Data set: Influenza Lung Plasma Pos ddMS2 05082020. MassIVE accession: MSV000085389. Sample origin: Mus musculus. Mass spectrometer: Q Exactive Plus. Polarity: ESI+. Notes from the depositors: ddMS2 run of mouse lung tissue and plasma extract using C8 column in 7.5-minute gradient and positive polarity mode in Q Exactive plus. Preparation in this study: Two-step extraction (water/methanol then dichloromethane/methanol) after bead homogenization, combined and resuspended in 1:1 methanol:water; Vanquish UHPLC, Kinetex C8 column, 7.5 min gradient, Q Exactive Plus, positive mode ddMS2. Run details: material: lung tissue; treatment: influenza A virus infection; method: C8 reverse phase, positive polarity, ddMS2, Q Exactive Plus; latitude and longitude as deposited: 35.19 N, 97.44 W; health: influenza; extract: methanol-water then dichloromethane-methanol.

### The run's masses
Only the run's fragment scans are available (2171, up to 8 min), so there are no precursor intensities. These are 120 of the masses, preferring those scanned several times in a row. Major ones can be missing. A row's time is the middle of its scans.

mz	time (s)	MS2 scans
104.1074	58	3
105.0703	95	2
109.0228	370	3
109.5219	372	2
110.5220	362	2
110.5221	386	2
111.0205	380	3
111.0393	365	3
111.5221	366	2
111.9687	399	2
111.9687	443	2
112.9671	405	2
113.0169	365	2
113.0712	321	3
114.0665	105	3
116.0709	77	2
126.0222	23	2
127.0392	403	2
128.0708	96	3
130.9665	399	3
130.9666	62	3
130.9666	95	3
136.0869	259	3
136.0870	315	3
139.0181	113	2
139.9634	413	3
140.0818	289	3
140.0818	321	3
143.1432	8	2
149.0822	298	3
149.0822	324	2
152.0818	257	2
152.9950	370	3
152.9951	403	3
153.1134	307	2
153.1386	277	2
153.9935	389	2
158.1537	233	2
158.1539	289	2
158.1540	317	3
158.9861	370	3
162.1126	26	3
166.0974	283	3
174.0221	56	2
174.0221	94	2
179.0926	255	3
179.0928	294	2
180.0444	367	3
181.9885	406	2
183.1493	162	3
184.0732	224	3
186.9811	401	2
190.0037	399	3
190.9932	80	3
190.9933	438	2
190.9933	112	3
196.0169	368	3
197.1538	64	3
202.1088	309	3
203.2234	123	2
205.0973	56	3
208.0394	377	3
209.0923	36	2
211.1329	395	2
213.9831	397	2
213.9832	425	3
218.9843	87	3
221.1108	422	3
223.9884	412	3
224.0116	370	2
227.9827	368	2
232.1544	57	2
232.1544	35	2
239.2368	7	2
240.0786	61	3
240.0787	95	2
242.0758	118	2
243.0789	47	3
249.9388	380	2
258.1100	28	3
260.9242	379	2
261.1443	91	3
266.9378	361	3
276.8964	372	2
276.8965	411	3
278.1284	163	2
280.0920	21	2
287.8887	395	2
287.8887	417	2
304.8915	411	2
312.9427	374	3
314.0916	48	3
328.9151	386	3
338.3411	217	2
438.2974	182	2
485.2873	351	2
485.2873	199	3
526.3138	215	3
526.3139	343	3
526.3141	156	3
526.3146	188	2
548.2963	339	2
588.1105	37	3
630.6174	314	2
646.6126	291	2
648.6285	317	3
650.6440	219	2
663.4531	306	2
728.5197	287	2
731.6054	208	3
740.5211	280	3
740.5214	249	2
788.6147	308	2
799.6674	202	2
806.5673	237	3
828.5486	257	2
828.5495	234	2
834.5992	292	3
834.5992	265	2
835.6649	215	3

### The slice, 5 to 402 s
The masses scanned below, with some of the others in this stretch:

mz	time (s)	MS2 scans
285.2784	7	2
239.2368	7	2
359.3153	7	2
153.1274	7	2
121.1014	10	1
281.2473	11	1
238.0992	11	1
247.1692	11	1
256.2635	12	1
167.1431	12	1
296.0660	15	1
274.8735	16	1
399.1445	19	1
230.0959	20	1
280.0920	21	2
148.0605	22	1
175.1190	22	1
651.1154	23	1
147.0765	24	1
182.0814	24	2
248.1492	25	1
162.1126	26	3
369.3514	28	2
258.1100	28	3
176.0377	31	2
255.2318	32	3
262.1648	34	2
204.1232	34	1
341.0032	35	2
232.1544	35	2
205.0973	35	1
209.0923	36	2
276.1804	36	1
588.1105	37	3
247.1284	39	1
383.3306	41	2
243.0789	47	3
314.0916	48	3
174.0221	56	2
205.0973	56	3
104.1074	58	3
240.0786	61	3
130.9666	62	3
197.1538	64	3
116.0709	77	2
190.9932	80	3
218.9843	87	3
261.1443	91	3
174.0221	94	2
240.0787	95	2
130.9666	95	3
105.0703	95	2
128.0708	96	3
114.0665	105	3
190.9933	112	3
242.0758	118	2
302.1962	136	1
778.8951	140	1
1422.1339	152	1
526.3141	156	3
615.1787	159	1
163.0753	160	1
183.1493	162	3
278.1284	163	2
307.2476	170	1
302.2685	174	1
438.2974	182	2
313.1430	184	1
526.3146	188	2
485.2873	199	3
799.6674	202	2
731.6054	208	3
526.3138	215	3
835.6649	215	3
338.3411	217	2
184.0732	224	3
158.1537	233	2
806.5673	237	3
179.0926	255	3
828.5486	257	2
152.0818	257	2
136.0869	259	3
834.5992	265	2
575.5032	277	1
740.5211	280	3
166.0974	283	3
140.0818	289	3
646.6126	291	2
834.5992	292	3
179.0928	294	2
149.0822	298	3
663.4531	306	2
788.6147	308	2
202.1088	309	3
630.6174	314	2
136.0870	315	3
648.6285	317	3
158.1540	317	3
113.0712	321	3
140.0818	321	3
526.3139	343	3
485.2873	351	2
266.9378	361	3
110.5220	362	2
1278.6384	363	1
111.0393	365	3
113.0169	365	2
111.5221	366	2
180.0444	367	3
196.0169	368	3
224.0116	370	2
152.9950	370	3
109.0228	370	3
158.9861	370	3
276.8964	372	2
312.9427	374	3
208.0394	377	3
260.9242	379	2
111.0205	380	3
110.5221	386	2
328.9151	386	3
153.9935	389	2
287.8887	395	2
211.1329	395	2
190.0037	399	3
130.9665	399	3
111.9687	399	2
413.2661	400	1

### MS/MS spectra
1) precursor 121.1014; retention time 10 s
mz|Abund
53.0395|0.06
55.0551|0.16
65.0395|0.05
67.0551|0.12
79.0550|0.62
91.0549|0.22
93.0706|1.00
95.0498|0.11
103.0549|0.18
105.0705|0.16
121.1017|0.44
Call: Composition C9H13+; not identified further. Possibly formed in the source. Confidence 1.00.
Peak formulas, by exact mass:
  121.1017: precursor
  105.0705: C8H9+ loss of CH4
  93.0706: C7H9+ loss of C2H4
  91.0549: C7H7+ loss of C2H6
  79.0550: C6H7+ loss of C3H6
  67.0551: C5H7+ loss of C4H6
  65.0395: C5H5+ loss of C4H8
  55.0551: C4H7+ loss of C5H6
  53.0395: C4H5+ loss of C5H8

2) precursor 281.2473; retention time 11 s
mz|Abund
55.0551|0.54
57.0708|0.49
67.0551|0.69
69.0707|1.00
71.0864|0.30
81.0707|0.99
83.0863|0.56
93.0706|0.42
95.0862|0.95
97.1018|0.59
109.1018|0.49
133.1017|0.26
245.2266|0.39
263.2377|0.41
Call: C18H32O2, seen as [M+H]+: FA 18:2.
Peak formulas, by exact mass:
  263.2377: C18H31O+ loss of H2O
  133.1017: C10H13+
  109.1018: C8H13+
  97.1018: C7H13+
  95.0862: C7H11+
  93.0706: C7H9+
  83.0863: C6H11+
  81.0707: C6H9+
  71.0864: C5H11+
  69.0707: C5H9+
  67.0551: C5H7+
  57.0708: C4H9+
  55.0551: C4H7+

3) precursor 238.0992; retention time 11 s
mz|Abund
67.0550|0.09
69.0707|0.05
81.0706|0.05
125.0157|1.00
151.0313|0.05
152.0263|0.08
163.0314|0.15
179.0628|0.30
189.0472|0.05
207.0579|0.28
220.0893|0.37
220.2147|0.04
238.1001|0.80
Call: Level 2: Ketamine | C13H16ClNO | [M+H]+ | CNC1(c2ccccc2Cl)CCCCC1=O Regioisomers cannot be ruled out by MS2.
Peak formulas, by exact mass:
  238.1001: precursor
  220.0893: C13H15ClN+ loss of H2O
  207.0579: C12H12ClO+ loss of CH5N
  189.0472: C12H10Cl+
  179.0628: C11H12Cl+ loss of C2H5NO
  163.0314: C10H8Cl+ loss of C3H9NO
  152.0263: C8H7ClN+ loss of C5H10O
  151.0313: C9H8Cl+ loss of C4H9NO
  125.0157: C7H6Cl+ chlorobenzyl
  67.0550: C5H7+

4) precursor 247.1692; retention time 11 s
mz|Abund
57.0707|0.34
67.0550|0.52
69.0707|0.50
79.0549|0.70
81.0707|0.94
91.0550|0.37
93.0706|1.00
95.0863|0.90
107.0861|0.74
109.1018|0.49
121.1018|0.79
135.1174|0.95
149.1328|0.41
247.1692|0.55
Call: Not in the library, but it fragments like FA 18:4 offset by -30.0470 = -C2H6. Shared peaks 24, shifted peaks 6. Ion C16H23O2+, neutral C16H22O2. Treat the relationship as a lead only.
Peak formulas, by exact mass:
  247.1692: precursor
  149.1328: C11H17+ loss of C5H6O2
  135.1174: C10H15+
  121.1018: C9H13+
  109.1018: C8H13+
  107.0861: C8H11+
  95.0863: C7H11+
  93.0706: C7H9+
  91.0550: C7H7+
  81.0707: C6H9+
  79.0549: C6H7+
  69.0707: C5H9+
  67.0550: C5H7+
  57.0707: C4H9+

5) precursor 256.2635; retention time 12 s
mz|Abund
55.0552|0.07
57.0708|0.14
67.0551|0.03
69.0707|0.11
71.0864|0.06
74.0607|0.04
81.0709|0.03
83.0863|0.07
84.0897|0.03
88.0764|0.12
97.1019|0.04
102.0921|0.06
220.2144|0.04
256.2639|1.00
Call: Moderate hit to Palmitamide, CCCCCCCCCCCCCCCC(N)=O; C16H33NO as [M+H]+. The formula is firmer than the structure. Chain, branch and double-bond positions are not determined.
Peak formulas, by exact mass:
  256.2639: precursor
  102.0921: C5H12NO+
  97.1019: C7H13+
  88.0764: C4H10NO+
  83.0863: C6H11+
  81.0709: C6H9+
  74.0607: C3H8NO+
  71.0864: C5H11+
  69.0707: C5H9+
  67.0551: C5H7+
  57.0708: C4H9+
  55.0552: C4H7+

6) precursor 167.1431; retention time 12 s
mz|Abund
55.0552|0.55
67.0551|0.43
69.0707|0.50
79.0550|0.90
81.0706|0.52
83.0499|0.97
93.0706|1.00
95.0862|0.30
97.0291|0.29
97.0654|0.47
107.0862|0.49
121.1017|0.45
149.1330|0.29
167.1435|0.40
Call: Composition C11H19O+; not identified further. Confidence 1.00.
Peak formulas, by exact mass:
  167.1435: precursor
  149.1330: C11H17+ loss of H2O
  121.1017: C9H13+ loss of C2H6O
  107.0862: C8H11+ loss of C3H8O
  97.0654: C6H9O+ loss of C5H10
  95.0862: C7H11+ loss of C4H8O
  93.0706: C7H9+ loss of C4H10O
  83.0499: C5H7O+ loss of C6H12
  81.0706: C6H9+ loss of C5H10O
  79.0550: C6H7+ loss of C5H12O
  69.0707: C5H9+ loss of C6H10O
  67.0551: C5H7+
  55.0552: C4H7+

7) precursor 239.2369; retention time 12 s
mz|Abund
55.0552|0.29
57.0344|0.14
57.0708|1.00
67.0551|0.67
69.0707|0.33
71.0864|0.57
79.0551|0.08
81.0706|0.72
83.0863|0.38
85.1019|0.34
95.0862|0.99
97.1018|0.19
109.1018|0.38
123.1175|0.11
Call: Composition C16H31O+; not identified further. Confidence 1.00.
Peak formulas, by exact mass:
  123.1175: C9H15+
  109.1018: C8H13+
  97.1018: C7H13+
  95.0862: C7H11+
  85.1019: C6H13+
  83.0863: C6H11+
  81.0706: C6H9+
  79.0551: C6H7+
  71.0864: C5H11+
  69.0707: C5H9+
  67.0551: C5H7+
  57.0708: C4H9+
  57.0344: C3H5O+
  55.0552: C4H7+

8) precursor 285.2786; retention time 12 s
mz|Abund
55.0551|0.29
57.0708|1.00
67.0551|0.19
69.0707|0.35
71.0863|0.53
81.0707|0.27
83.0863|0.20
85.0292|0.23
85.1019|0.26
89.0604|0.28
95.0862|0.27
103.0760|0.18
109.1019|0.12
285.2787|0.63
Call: [M+H]+ of C18H36O2. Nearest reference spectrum Methyl heptadecanoate, CCCCCCCCCCCCCCCCC(=O)OC; the fit is partial, so an isomer is as likely. Shorthand FA 17:0 methyl ester. Chain isomers are possible.
Peak formulas, by exact mass:
  285.2787: precursor
  103.0760: C5H11O2+
  95.0862: C7H11+
  83.0863: C6H11+
  81.0707: C6H9+
  71.0863: C5H11+
  69.0707: C5H9+
  67.0551: C5H7+
  57.0708: C4H9+

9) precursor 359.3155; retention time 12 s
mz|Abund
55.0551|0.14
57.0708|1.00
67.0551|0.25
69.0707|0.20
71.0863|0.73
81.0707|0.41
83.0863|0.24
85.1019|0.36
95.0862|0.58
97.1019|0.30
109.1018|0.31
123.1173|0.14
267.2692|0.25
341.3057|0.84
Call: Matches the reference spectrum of MG 18:0: C21H42O4, ion [M+H]+.
Peak formulas, by exact mass:
  341.3057: C21H41O3+ loss of H2O
  267.2692: C18H35O+ loss of C3H8O3
  123.1173: C9H15+
  109.1018: C8H13+
  97.1019: C7H13+
  95.0862: C7H11+
  85.1019: C6H13+
  83.0863: C6H11+
  81.0707: C6H9+
  71.0863: C5H11+
  69.0707: C5H9+
  67.0551: C5H7+
  57.0708: C4H9+
  55.0551: C4H7+

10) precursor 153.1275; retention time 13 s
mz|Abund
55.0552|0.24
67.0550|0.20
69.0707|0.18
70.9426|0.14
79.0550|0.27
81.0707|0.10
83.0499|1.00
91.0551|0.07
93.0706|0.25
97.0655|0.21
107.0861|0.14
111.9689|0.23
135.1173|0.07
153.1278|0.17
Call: Composition C10H17O+; not identified further. Confidence 1.00.
Peak formulas, by exact mass:
  153.1278: precursor
  135.1173: C10H15+ loss of H2O
  107.0861: C8H11+ loss of C2H6O
  97.0655: C6H9O+ loss of C4H8
  93.0706: C7H9+ loss of C3H8O
  91.0551: C7H7+
  83.0499: C5H7O+ loss of C5H10
  81.0707: C6H9+ loss of C4H8O
  79.0550: C6H7+ loss of C4H10O
  69.0707: C5H9+ loss of C5H8O
  67.0550: C5H7+ loss of C5H10O
  55.0552: C4H7+ loss of C6H10O

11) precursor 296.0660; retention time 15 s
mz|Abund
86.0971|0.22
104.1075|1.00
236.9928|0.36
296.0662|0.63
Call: Glycero-3-phosphocholine, C[N+](C)(C)CCOP(=O)([O-])OCC(O)CO; C8H20NO6P, [M+K]+. No standard was run. Confidence 0.95. Likely class: Glycerophospholipids.
Peak formulas, by exact mass:
  296.0662: precursor
  236.9928: C5H11KO6P+ from *CCOP(=O)([O-])OCC(O)CO
  104.1075: C5H14NO+ choline
  86.0971: C5H12N+
Structure candidates for C8H20NO6P [M+K]+, most likely first:
  Glycero-3-phosphocholine, C[N+](C)(C)CCOP(=O)([O-])OCC(O)CO: 0.95
  not listed: 0.05

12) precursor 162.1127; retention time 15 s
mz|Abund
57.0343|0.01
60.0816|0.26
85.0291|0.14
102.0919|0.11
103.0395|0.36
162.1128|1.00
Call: Composition C7H16NO3+; not identified further. Confidence 1.00.
Peak formulas, by exact mass:
  162.1128: precursor
  103.0395: C4H7O3+ loss of C3H9N
  102.0919: C5H12NO+ loss of C2H4O2
  85.0291: C4H5O2+
  60.0816: C3H10N+
  57.0343: C3H5O+

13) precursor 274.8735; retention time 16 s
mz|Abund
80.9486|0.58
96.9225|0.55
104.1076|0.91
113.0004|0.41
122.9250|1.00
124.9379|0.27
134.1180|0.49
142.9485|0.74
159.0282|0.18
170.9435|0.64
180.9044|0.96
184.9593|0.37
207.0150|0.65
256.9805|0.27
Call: Reads as inorganic or metal-containing ion. Confidence 0.65.

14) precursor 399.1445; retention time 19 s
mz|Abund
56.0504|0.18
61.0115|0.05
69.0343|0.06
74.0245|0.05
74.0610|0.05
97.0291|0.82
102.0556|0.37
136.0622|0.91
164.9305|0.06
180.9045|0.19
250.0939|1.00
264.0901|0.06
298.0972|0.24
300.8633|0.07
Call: [M]+, C15H23N6O5S, C[S+](CCC(N)C(=O)O)CC1OC(n2cnc3c(N)ncnc32)C(O)C1O, S-adenosyl-L-methionine [level 2].
Peak formulas, by exact mass:
  264.0901: C14H10N5O+
  250.0939: C10H12N5O3+ from *CC1OC(n2cnc3c(N)ncnc32)C(O)C1O
  102.0556: C4H8NO2+ from *CCC(N)C(=O)O
  97.0291: C5H5O2+
  74.0610: C3H8NO+
  74.0245: C2H4NO2+
  69.0343: C4H5O+
  61.0115: C2H5S+
  56.0504: C3H6N+

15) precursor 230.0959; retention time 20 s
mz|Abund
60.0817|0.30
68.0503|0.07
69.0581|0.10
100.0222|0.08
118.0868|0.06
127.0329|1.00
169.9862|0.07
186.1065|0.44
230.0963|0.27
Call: Level 2: Ergothioneine | C9H15N3O2S | [M+H]+ | C[N+](C)(C)C(Cc1c[nH]c(=S)[nH]1)C(=O)[O-].
Peak formulas, by exact mass:
  230.0963: precursor
  186.1065: C8H16N3S+ loss of CO2
  127.0329: C5H7N2S+
  100.0222: C4H6NS+
  68.0503: C4H6N+
  60.0817: C3H10N+ protonated trimethylamine

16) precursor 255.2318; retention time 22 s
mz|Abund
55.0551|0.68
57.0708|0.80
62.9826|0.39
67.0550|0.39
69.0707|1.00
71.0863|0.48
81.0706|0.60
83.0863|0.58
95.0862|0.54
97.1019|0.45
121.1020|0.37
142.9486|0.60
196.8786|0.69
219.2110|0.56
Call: Composition C16H31O2+; not identified further. Confidence 1.00. Likely class: Fatty Acyls.
Peak formulas, by exact mass:
  121.1020: C9H13+
  97.1019: C7H13+
  95.0862: C7H11+
  83.0863: C6H11+
  81.0706: C6H9+
  71.0863: C5H11+
  69.0707: C5H9+
  67.0550: C5H7+
  57.0708: C4H9+
  55.0551: C4H7+

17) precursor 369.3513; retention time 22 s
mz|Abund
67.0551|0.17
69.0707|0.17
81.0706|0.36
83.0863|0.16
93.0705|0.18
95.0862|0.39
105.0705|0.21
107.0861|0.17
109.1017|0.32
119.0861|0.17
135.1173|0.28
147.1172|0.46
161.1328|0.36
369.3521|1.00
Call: Composition C27H45+; not identified further. Confidence 1.00. Likely class: Steroids and steroid derivatives.
Peak formulas, by exact mass:
  369.3521: precursor
  161.1328: C12H17+
  147.1172: C11H15+
  135.1173: C10H15+
  119.0861: C9H11+
  109.1017: C8H13+
  107.0861: C8H11+
  105.0705: C8H9+
  95.0862: C7H11+
  93.0705: C7H9+
  83.0863: C6H11+
  81.0706: C6H9+
  69.0707: C5H9+
  67.0551: C5H7+

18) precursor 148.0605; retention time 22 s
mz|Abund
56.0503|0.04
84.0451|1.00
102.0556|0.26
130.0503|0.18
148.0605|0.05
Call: Level 2: glutamic acid | C5H9NO4 | [M+H]+ | NC(CCC(=O)O)C(=O)O.
Peak formulas, by exact mass:
  148.0605: precursor
  130.0503: C5H8NO3+ loss of H2O
  102.0556: C4H8NO2+ loss of CH2O2
  84.0451: C4H6NO+ loss of CH2O2 + H2O
  56.0503: C3H6N+ loss of C2H4O4

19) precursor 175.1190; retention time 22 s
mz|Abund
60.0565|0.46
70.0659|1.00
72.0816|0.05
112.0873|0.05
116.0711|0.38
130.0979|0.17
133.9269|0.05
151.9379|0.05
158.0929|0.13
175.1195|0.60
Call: Putatively Arginine (C6H14N4O2, [M+H]+): N=C(N)NCCCC(N)C(=O)O.
Peak formulas, by exact mass:
  175.1195: precursor
  158.0929: C6H12N3O2+ loss of NH3
  130.0979: C5H12N3O+ loss of CH3NO
  116.0711: C5H10NO2+ from *CCCC(N)C(=O)O
  112.0873: C5H10N3+ loss of CH5NO2
  72.0816: C4H10N+
  70.0659: C4H8N+

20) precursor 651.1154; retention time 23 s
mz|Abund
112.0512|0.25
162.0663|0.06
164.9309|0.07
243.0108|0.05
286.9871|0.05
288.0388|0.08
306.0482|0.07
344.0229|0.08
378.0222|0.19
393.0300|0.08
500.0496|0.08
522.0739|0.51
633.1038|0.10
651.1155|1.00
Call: Formula C22H26BrF3N8O7 ([M+H]+), rings plus double bonds: 12. No structure assigned.
Peak formulas, by exact mass:
  651.1155: precursor
  633.1038: C22H25BrF3N8O6+ loss of H2O
  522.0739: C17H20BrF3N7O4+
  164.9309: C2H2BrN2O2+
  112.0512: C4H6N3O+

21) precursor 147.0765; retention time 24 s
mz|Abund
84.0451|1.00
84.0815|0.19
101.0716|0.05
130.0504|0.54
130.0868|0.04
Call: [M+H]+ of Glutamine (C5H10N2O3); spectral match. OC(=O)C(N)CCC(=N)O.
Peak formulas, by exact mass:
  130.0504: C5H8NO3+ loss of NH3
  101.0716: C4H9N2O+ loss of CH2O2
  84.0451: C4H6NO+ loss of CH5NO2

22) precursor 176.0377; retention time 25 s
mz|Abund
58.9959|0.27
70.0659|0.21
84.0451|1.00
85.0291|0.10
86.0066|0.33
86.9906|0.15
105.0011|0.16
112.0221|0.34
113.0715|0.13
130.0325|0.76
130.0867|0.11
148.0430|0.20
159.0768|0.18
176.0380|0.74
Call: Composition C6H10NO3S+; not identified further. Confidence 0.99.
Peak formulas, by exact mass:
  176.0380: precursor
  148.0430: C5H10NO2S+ loss of CO
  130.0325: C5H8NOS+ loss of CH2O2
  112.0221: C5H6NS+ loss of CH2O2 + H2O
  105.0011: C3H5O2S+ loss of C3H5NO
  86.9906: C3H3OS+ loss of C3H7NO2
  86.0066: C3H4NS+ loss of C3H6O3
  85.0291: C4H5O2+ loss of C2H5NOS
  84.0451: C4H6NO+ loss of C2H4O2S
  70.0659: C4H8N+
  58.9959: C2H3S+

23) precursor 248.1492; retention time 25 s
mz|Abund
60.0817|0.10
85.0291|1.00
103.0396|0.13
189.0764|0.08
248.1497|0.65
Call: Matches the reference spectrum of CAR 4:0;O: C11H21NO5, ion [M+H]+.
Peak formulas, by exact mass:
  248.1497: precursor
  189.0764: C8H13O5+ loss of C3H9N
  103.0396: C4H7O3+
  85.0291: C4H5O2+
  60.0817: C3H10N+

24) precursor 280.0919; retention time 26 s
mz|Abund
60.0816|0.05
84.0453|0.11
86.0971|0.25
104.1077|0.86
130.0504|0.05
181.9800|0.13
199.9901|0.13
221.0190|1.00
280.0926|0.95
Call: Glycero-3-phosphocholine, C[N+](C)(C)CCOP(=O)([O-])OCC(O)CO; C8H20NO6P, [M+Na]+. No standard was run. Confidence 0.95.
Peak formulas, by exact mass:
  280.0926: precursor
  221.0190: C5H11NaO6P+ from *CCOP(=O)([O-])OCC(O)CO
  130.0504: C5H8NO3+
  104.1077: C5H14NO+ choline
  86.0971: C5H12N+
  84.0453: C4H6NO+
  60.0816: C3H10N+ protonated trimethylamine
Structure candidates for C8H20NO6P [M+Na]+, most likely first:
  Glycero-3-phosphocholine, C[N+](C)(C)CCOP(=O)([O-])OCC(O)CO: 0.95
  not listed: 0.05

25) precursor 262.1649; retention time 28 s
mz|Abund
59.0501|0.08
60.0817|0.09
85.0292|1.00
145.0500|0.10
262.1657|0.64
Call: acylcarnitine; CAR 5:0;O; C12H23NO5; [M+H]+.
Peak formulas, by exact mass:
  262.1657: precursor
  145.0500: C6H9O4+
  85.0292: C4H5O2+
  60.0817: C3H10N+
  59.0501: C3H7O+

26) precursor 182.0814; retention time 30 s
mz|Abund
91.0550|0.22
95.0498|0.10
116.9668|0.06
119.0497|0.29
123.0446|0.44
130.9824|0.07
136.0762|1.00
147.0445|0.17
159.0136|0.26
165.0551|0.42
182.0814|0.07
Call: Composition C9H12NO3+; not identified further. Confidence 1.00.
Peak formulas, by exact mass:
  182.0814: precursor
  165.0551: C9H9O3+ loss of NH3
  147.0445: C9H7O2+ loss of H2O + NH3
  136.0762: C8H10NO+ loss of CH2O2
  123.0446: C7H7O2+ loss of C2H5NO
  119.0497: C8H7O+ loss of CH5NO2
  95.0498: C6H7O+ loss of C3H5NO2
  91.0550: C7H7+ loss of C2H5NO3

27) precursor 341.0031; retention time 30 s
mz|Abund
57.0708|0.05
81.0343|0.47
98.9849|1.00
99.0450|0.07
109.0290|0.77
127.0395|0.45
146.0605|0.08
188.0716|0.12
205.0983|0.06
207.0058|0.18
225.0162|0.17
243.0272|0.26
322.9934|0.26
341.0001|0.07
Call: Likely formula C6H14O12P2 ([M+H]+, ion C6H15O12P2+). Confidence 0.99.
Peak formulas, by exact mass:
  322.9934: C6H13O11P2+ loss of H2O
  243.0272: C6H12O8P+ loss of H3PO4
  127.0395: C6H7O3+
  109.0290: C6H5O2+
  99.0450: C5H7O2+
  98.9849: H4O4P+
  81.0343: C5H5O+
  57.0708: C4H9+
Structure candidates for C6H14O12P2 [M+H]+, most likely first:
  1,6-di-O-phosphono-fructose, O=C(COP(=O)(O)O)C(O)C(O)C(O)COP(=O)(O)O: 0.16
  Fosfructose, O=P(O)(O)OCC1OC(O)(COP(=O)(O)O)C(O)C1O: 0.14
  1D-Myo-inositol 1,3-bisphosphate, O=P(O)(O)OC1C(O)C(O)C(O)C(OP(=O)(O)O)C1O: 0.09
  Glucose-1,6-diphosphate, O=P(O)(O)OCC1OC(OP(=O)(O)O)C(O)C(O)C1O: 0.07
  O=P(O)(O)OCC1OC(O)C(OP(=O)(O)O)C(O)C1O (in silico): 0.04
  not listed: 0.50

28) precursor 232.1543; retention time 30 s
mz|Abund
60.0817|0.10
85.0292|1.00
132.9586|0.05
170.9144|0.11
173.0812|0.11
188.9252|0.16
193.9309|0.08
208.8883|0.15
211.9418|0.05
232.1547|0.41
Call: Fragments are those of a acylcarnitine. Mass fits CAR 4:0, C11H21NO4, as [M+H]+.
Peak formulas, by exact mass:
  232.1547: precursor
  173.0812: C8H13O4+ loss of C3H9N
  85.0292: C4H5O2+
  60.0817: C3H10N+

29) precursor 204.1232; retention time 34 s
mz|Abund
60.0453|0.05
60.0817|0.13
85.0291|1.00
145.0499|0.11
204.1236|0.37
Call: Composition C9H18NO4+; not identified further. Confidence 1.00.
Peak formulas, by exact mass:
  204.1236: precursor
  145.0499: C6H9O4+ loss of C3H9N
  85.0291: C4H5O2+
  60.0817: C3H10N+
  60.0453: C2H6NO+

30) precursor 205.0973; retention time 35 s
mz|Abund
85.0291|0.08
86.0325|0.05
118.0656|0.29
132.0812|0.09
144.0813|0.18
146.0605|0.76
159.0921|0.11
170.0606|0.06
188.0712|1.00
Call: Level 2: Tryptophan | C11H12N2O2 | [M+H]+ | NC(Cc1c[nH]c2ccccc12)C(=O)O The spectrum does not separate it from O=C(O)CNCc1c[nH]c2ccccc12.
Peak formulas, by exact mass:
  188.0712: C11H10NO2+ loss of NH3
  170.0606: C11H8NO+ loss of H2O + NH3
  159.0921: C10H11N2+ loss of CH2O2
  146.0605: C9H8NO+ loss of C2H5NO
  144.0813: C10H10N+ loss of CH3NO2
  132.0812: C9H10N+ loss of C2H3NO2
  118.0656: C8H8N+ loss of C3H5NO2

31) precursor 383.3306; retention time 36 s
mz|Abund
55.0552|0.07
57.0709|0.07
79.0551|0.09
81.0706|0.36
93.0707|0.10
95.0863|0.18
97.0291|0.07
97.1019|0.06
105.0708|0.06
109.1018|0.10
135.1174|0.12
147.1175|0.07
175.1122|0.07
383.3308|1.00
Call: Composition C27H43O+; not identified further. Confidence 1.00.
Peak formulas, by exact mass:
  383.3308: precursor
  175.1122: C12H15O+
  147.1175: C11H15+
  135.1174: C10H15+
  109.1018: C8H13+
  105.0708: C8H9+
  97.1019: C7H13+
  95.0863: C7H11+
  93.0707: C7H9+
  81.0706: C6H9+
  79.0551: C6H7+
  57.0709: C4H9+
  55.0552: C4H7+

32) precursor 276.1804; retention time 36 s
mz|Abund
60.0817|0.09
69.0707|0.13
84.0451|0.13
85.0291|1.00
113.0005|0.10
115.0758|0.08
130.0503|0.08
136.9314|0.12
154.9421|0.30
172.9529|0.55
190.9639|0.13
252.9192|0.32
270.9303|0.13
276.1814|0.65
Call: Level 3: CAR 6:0;O | C13H25NO5 | [M+H]+.
Peak formulas, by exact mass:
  276.1814: precursor
  130.0503: C5H8NO3+
  115.0758: C6H11O2+
  85.0291: C4H5O2+
  84.0451: C4H6NO+
  69.0707: C5H9+
  60.0817: C3H10N+

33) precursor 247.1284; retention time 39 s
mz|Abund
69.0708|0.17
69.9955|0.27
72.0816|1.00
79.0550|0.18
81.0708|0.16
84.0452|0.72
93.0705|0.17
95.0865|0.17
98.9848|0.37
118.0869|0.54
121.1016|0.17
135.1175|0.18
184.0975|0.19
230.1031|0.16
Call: Likely formula C10H18N2O5 ([M+H]+, ion C10H19N2O5+). Confidence 0.95.
Peak formulas, by exact mass:
  230.1031: C10H16NO5+ loss of NH3
  184.0975: C9H14NO3+ loss of CH5NO2
  121.1016: C9H13+
  118.0869: C5H12NO2+
  95.0865: C7H11+
  93.0705: C7H9+
  84.0452: C4H6NO+
  81.0708: C6H9+
  79.0550: C6H7+
  72.0816: C4H10N+
  69.0708: C5H9+
Structure candidates for C10H18N2O5 [M+H]+, most likely first:
  gamma-glutamylvaline, CC(C)C(NC(=O)CCC(N)C(=O)O)C(=O)O: 0.51
  2-amino-5-[[(1S)-1-carboxybutyl]amino]-5-oxopentanoic acid, CCCC(NC(=O)CCC(N)C(=O)O)C(=O)O: 0.05
  H-glu-val-oh, CC(C)C(NC(=O)C(N)CCC(=O)O)C(=O)O: 0.03
  not listed: 0.41

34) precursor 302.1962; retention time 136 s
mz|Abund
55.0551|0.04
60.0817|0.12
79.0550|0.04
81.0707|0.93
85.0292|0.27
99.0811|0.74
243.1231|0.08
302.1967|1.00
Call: Likely formula C15H27NO5 ([M+H]+, ion C15H28NO5+). Confidence 0.93.
Peak formulas, by exact mass:
  302.1967: precursor
  243.1231: C12H19O5+ loss of C3H9N
  99.0811: C6H11O+
  85.0292: C4H5O2+
  81.0707: C6H9+
  79.0550: C6H7+
  60.0817: C3H10N+
  55.0551: C4H7+
Structure candidates for C15H27NO5 [M+H]+, most likely first:
  CC1CCCC(CC(=O)OC(CC(=O)[O-])C[N+](C)(C)C)O1 (in silico): 0.12
  CCC1CCC(CC(=O)OC(CC(=O)[O-])C[N+](C)(C)C)O1 (in silico): 0.03
  not listed: 0.85

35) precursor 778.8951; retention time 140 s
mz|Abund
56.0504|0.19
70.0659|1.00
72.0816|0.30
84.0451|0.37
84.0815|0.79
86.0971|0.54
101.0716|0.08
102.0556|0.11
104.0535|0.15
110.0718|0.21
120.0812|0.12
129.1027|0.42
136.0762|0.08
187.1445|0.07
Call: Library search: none. No confident formula. Small ions: 136.0762 C8H10NO+, 129.1027 C6H13N2O+, 120.0812 C8H10N+, 110.0718 C5H8N3+, 102.0556 C4H8NO2+, 101.0716 C4H9N2O+, 86.0971 C5H12N+, 84.0815 C5H10N+, 84.0451 C4H6NO+, 72.0816 C4H10N+, 70.0659 C4H8N+, 56.0504 C3H6N+. Commonly read as 110.0718 (histidine immonium), 86.0971 (leucine or isoleucine immonium), 84.0815 (lysine or pipecolate immonium), though other structures fit.

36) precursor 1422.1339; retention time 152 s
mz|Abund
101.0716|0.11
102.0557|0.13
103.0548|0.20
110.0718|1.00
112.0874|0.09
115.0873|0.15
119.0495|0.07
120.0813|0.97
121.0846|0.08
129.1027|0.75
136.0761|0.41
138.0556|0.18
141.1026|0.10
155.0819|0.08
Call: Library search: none. No confident formula. Small ions: 138.0556 C7H8NO2+, 129.1027 C6H13N2O+, 120.0813 C8H10N+, 115.0873 C5H11N2O+, 112.0874 C5H10N3+, 110.0718 C5H8N3+, 103.0548 C8H7+, 102.0557 C4H8NO2+, 101.0716 C4H9N2O+. Commonly read as 120.0813 (phenylalanine immonium), 110.0718 (histidine immonium), though other structures fit.

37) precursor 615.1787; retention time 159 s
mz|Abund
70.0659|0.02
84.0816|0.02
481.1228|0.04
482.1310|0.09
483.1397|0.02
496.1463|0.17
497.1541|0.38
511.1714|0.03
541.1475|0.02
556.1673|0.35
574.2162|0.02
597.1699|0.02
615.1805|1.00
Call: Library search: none. No confident formula.

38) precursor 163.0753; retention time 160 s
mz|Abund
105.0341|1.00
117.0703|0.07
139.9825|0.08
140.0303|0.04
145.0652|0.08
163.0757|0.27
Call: Composition C10H11O2+; not identified further. Confidence 1.00.
Peak formulas, by exact mass:
  163.0757: precursor
  145.0652: C10H9O+ loss of H2O
  117.0703: C9H9+ loss of CH2O2
  105.0341: C7H5O+ loss of C3H6O

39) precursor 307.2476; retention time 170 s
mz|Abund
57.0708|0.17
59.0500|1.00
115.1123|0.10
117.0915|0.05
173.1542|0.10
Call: Likely formula C16H34O5 ([M+H]+, ion C16H35O5+). Confidence 0.99.
Peak formulas, by exact mass:
  173.1542: C10H21O2+
  117.0915: C6H13O2+
  115.1123: C7H15O+
  59.0500: C3H7O+
  57.0708: C4H9+

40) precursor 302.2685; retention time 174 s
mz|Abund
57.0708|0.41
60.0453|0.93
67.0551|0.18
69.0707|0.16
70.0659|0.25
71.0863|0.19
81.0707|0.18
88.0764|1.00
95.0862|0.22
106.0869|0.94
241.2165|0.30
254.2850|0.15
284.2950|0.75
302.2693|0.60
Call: Likely formula C17H35NO3 ([M+H]+, ion C17H36NO3+). Confidence 0.97. Likely class: Fatty Acyls.
Peak formulas, by exact mass:
  302.2693: precursor
  106.0869: C4H12NO2+
  95.0862: C7H11+
  88.0764: C4H10NO+
  81.0707: C6H9+
  71.0863: C5H11+
  70.0659: C4H8N+
  69.0707: C5H9+
  67.0551: C5H7+
  60.0453: C2H6NO+
  57.0708: C4H9+
Structure candidates for C17H35NO3 [M+H]+, most likely first:
  N,N-bis(2-hydroxyethyl)tridecanamide, CCCCCCCCCCCCC(=O)N(CCO)CCO: 0.33
  not listed: 0.67

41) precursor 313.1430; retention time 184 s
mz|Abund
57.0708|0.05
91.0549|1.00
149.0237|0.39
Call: [M+H]+ of C19H20O4; probably Benzyl butyl phthalate, CCCCOC(=O)c1ccccc1C(=O)OCc1ccccc1 or a near isomer. Confidence 0.86. Likely class: Benzene and substituted derivatives.
Peak formulas, by exact mass:
  149.0237: C8H5O3+
  91.0549: C7H7+
  57.0708: C4H9+

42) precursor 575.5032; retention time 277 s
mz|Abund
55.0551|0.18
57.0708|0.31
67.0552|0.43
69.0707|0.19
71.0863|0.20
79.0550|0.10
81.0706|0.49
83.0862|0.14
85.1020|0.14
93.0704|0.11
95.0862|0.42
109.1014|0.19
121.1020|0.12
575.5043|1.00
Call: Composition C37H67O4+; not identified further. Confidence 1.00.
Peak formulas, by exact mass:
  575.5043: precursor
  121.1020: C9H13+
  109.1014: C8H13+
  95.0862: C7H11+
  93.0704: C7H9+
  85.1020: C6H13+
  83.0862: C6H11+
  81.0706: C6H9+
  79.0550: C6H7+
  71.0863: C5H11+
  69.0707: C5H9+
  67.0552: C5H7+
  57.0708: C4H9+
  55.0551: C4H7+

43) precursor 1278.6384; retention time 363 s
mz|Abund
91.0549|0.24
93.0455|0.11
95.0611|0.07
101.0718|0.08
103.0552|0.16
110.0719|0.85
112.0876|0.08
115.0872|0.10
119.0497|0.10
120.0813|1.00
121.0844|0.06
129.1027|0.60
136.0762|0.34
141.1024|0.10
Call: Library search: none. No confident formula. Small ions: 136.0762 C8H10NO+, 120.0813 C8H10N+, 115.0872 C5H11N2O+, 112.0876 C5H10N3+, 110.0719 C5H8N3+, 103.0552 C8H7+, 101.0718 C4H9N2O+, 95.0611 C5H7N2+, 93.0455 C5H5N2+, 91.0549 C7H7+. Commonly read as 136.0762 (tyrosine immonium), 120.0813 (phenylalanine immonium), 110.0719 (histidine immonium), though other structures fit.

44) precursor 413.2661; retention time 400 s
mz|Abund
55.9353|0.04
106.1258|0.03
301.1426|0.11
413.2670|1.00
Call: Likely formula C24H38O4 ([M+Na]+, ion C24H38NaO4+). Confidence 0.77.
Peak formulas, by exact mass:
  413.2670: precursor
  301.1426: C16H22NaO4+
Structure candidates for C24H38O4 [M+Na]+, most likely first:
  Dioctyl Phthalate, CCCCCCCCOC(=O)c1ccccc1C(=O)OCCCCCCCC: 0.32
  Diisooctyl phthalate, CC(C)CCCCCOC(=O)c1ccccc1C(=O)OCCCCCC(C)C: 0.13
  not listed: 0.55

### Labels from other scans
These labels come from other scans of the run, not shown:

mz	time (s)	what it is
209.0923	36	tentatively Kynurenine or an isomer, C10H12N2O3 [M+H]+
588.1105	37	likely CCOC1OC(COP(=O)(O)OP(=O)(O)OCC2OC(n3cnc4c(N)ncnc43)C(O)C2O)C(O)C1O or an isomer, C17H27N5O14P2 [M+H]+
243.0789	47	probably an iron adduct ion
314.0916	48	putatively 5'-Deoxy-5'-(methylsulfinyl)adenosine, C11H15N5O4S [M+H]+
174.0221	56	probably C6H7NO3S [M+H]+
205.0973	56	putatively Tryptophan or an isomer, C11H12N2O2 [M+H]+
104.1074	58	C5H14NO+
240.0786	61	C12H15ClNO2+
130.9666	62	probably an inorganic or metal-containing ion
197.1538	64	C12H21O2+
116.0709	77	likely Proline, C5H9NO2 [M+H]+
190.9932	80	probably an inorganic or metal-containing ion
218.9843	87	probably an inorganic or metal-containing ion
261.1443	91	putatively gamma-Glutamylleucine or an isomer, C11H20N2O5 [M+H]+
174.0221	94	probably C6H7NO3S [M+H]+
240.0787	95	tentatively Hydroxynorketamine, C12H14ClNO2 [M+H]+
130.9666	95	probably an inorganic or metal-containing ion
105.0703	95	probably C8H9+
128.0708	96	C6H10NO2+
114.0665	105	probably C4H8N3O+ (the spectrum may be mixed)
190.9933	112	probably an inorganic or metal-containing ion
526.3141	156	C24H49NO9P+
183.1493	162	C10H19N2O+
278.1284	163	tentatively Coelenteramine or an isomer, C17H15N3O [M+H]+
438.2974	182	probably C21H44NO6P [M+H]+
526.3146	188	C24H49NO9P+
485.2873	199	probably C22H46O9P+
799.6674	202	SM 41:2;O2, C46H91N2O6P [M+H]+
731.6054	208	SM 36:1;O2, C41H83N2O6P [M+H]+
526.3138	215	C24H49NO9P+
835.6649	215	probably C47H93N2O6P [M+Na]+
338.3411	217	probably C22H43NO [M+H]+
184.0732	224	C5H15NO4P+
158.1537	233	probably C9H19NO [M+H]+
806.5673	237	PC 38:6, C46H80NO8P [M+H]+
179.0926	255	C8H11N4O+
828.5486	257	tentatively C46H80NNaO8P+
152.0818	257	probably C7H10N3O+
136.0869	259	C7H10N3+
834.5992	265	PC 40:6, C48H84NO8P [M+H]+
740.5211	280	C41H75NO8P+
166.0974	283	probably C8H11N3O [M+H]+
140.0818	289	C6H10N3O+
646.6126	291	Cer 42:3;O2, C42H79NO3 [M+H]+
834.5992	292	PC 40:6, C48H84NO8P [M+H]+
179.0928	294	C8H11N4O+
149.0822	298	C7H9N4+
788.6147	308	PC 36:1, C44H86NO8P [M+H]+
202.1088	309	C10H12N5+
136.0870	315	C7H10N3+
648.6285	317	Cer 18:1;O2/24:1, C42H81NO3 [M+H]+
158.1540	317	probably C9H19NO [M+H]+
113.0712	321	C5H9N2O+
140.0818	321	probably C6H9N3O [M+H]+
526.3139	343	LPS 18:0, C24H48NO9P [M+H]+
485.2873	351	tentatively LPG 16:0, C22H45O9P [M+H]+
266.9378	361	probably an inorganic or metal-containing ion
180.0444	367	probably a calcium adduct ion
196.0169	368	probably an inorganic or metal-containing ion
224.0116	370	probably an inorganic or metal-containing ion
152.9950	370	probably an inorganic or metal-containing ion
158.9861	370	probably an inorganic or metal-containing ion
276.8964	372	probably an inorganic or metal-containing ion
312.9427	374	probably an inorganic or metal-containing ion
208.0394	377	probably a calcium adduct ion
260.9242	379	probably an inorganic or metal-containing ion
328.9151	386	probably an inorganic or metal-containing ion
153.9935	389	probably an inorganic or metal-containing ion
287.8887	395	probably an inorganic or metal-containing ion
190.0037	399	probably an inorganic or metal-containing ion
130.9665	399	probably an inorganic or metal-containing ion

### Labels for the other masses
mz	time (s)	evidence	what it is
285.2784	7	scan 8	tentatively Methyl heptadecanoate or an isomer, C18H36O2 [M+H]+, often an added standard
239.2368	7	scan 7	C16H31O+
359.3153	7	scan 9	putatively MG 18:0, C21H42O4 [M+H]+
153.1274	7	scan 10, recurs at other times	C10H17O+ (perhaps background, or a peak's tail)
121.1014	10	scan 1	C9H13+
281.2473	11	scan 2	putatively FA 18:2, C18H32O2 [M+H]+
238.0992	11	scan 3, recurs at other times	putatively Ketamine, C13H16ClNO [M+H]+ (perhaps background, or a peak's tail)
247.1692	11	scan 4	C16H23O2+
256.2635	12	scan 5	tentatively Palmitamide or an isomer, C16H33NO [M+H]+, usually a lab contaminant
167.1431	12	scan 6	C11H19O+
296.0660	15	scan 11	Glycero-3-phosphocholine, C8H20NO6P [M+K]+
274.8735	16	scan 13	probably an inorganic or metal-containing ion
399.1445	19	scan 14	putatively S-adenosyl-L-methionine, C15H23N6O5S [M]+
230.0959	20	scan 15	putatively Ergothioneine, C9H15N3O2S [M+H]+
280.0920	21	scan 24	Glycero-3-phosphocholine, C8H20NO6P [M+Na]+
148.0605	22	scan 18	putatively glutamic acid, C5H9NO4 [M+H]+
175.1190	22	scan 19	putatively Arginine, C6H14N4O2 [M+H]+
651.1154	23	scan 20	probably C22H26BrF3N8O7 [M+H]+
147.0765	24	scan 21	putatively Glutamine, C5H10N2O3 [M+H]+
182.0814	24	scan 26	C9H12NO3+
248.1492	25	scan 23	putatively CAR 4:0;O, C11H21NO5 [M+H]+
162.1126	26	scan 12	C7H16NO3+
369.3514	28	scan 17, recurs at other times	C27H45+ (perhaps background, or a peak's tail)
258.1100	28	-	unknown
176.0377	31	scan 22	C6H10NO3S+
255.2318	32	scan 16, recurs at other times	C16H31O2+ (perhaps background, or a peak's tail)
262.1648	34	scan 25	CAR 5:0;O, C12H23NO5 [M+H]+
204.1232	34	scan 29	C9H18NO4+
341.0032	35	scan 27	probably C6H14O12P2 [M+H]+
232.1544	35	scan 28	CAR 4:0, C11H21NO4 [M+H]+
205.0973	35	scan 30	putatively Tryptophan or an isomer, C11H12N2O2 [M+H]+
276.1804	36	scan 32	CAR 6:0;O, C13H25NO5 [M+H]+
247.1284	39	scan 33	probably C10H18N2O5 [M+H]+
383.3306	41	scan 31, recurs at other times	C27H43O+ (perhaps background, or a peak's tail)
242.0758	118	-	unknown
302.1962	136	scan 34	probably C15H27NO5 [M+H]+
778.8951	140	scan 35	unknown
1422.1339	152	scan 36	unknown
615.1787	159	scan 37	unknown
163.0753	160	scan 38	C10H11O2+
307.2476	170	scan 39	probably C16H34O5 [M+H]+
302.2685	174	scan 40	probably C17H35NO3 [M+H]+
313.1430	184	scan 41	likely Benzyl butyl phthalate or an isomer, C19H20O4 [M+H]+, usually a lab contaminant
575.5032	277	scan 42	C37H67O4+
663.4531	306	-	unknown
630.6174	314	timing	probably [M+H-H2O]+ of the molecule that gives 648.6285 (Cer 18:1;O2/24:1)
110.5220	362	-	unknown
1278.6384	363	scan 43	unknown
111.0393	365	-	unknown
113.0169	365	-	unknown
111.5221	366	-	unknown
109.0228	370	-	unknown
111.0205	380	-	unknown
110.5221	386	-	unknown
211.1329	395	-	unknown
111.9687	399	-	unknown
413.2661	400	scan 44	probably C24H38O4 [M+Na]+

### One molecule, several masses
- At 317 s, 2 masses probably come from one molecule, Cer 18:1;O2/24:1 (C42H81NO3): 648.6285 [M+H]+ and 630.6174 [M+H-H2O]+.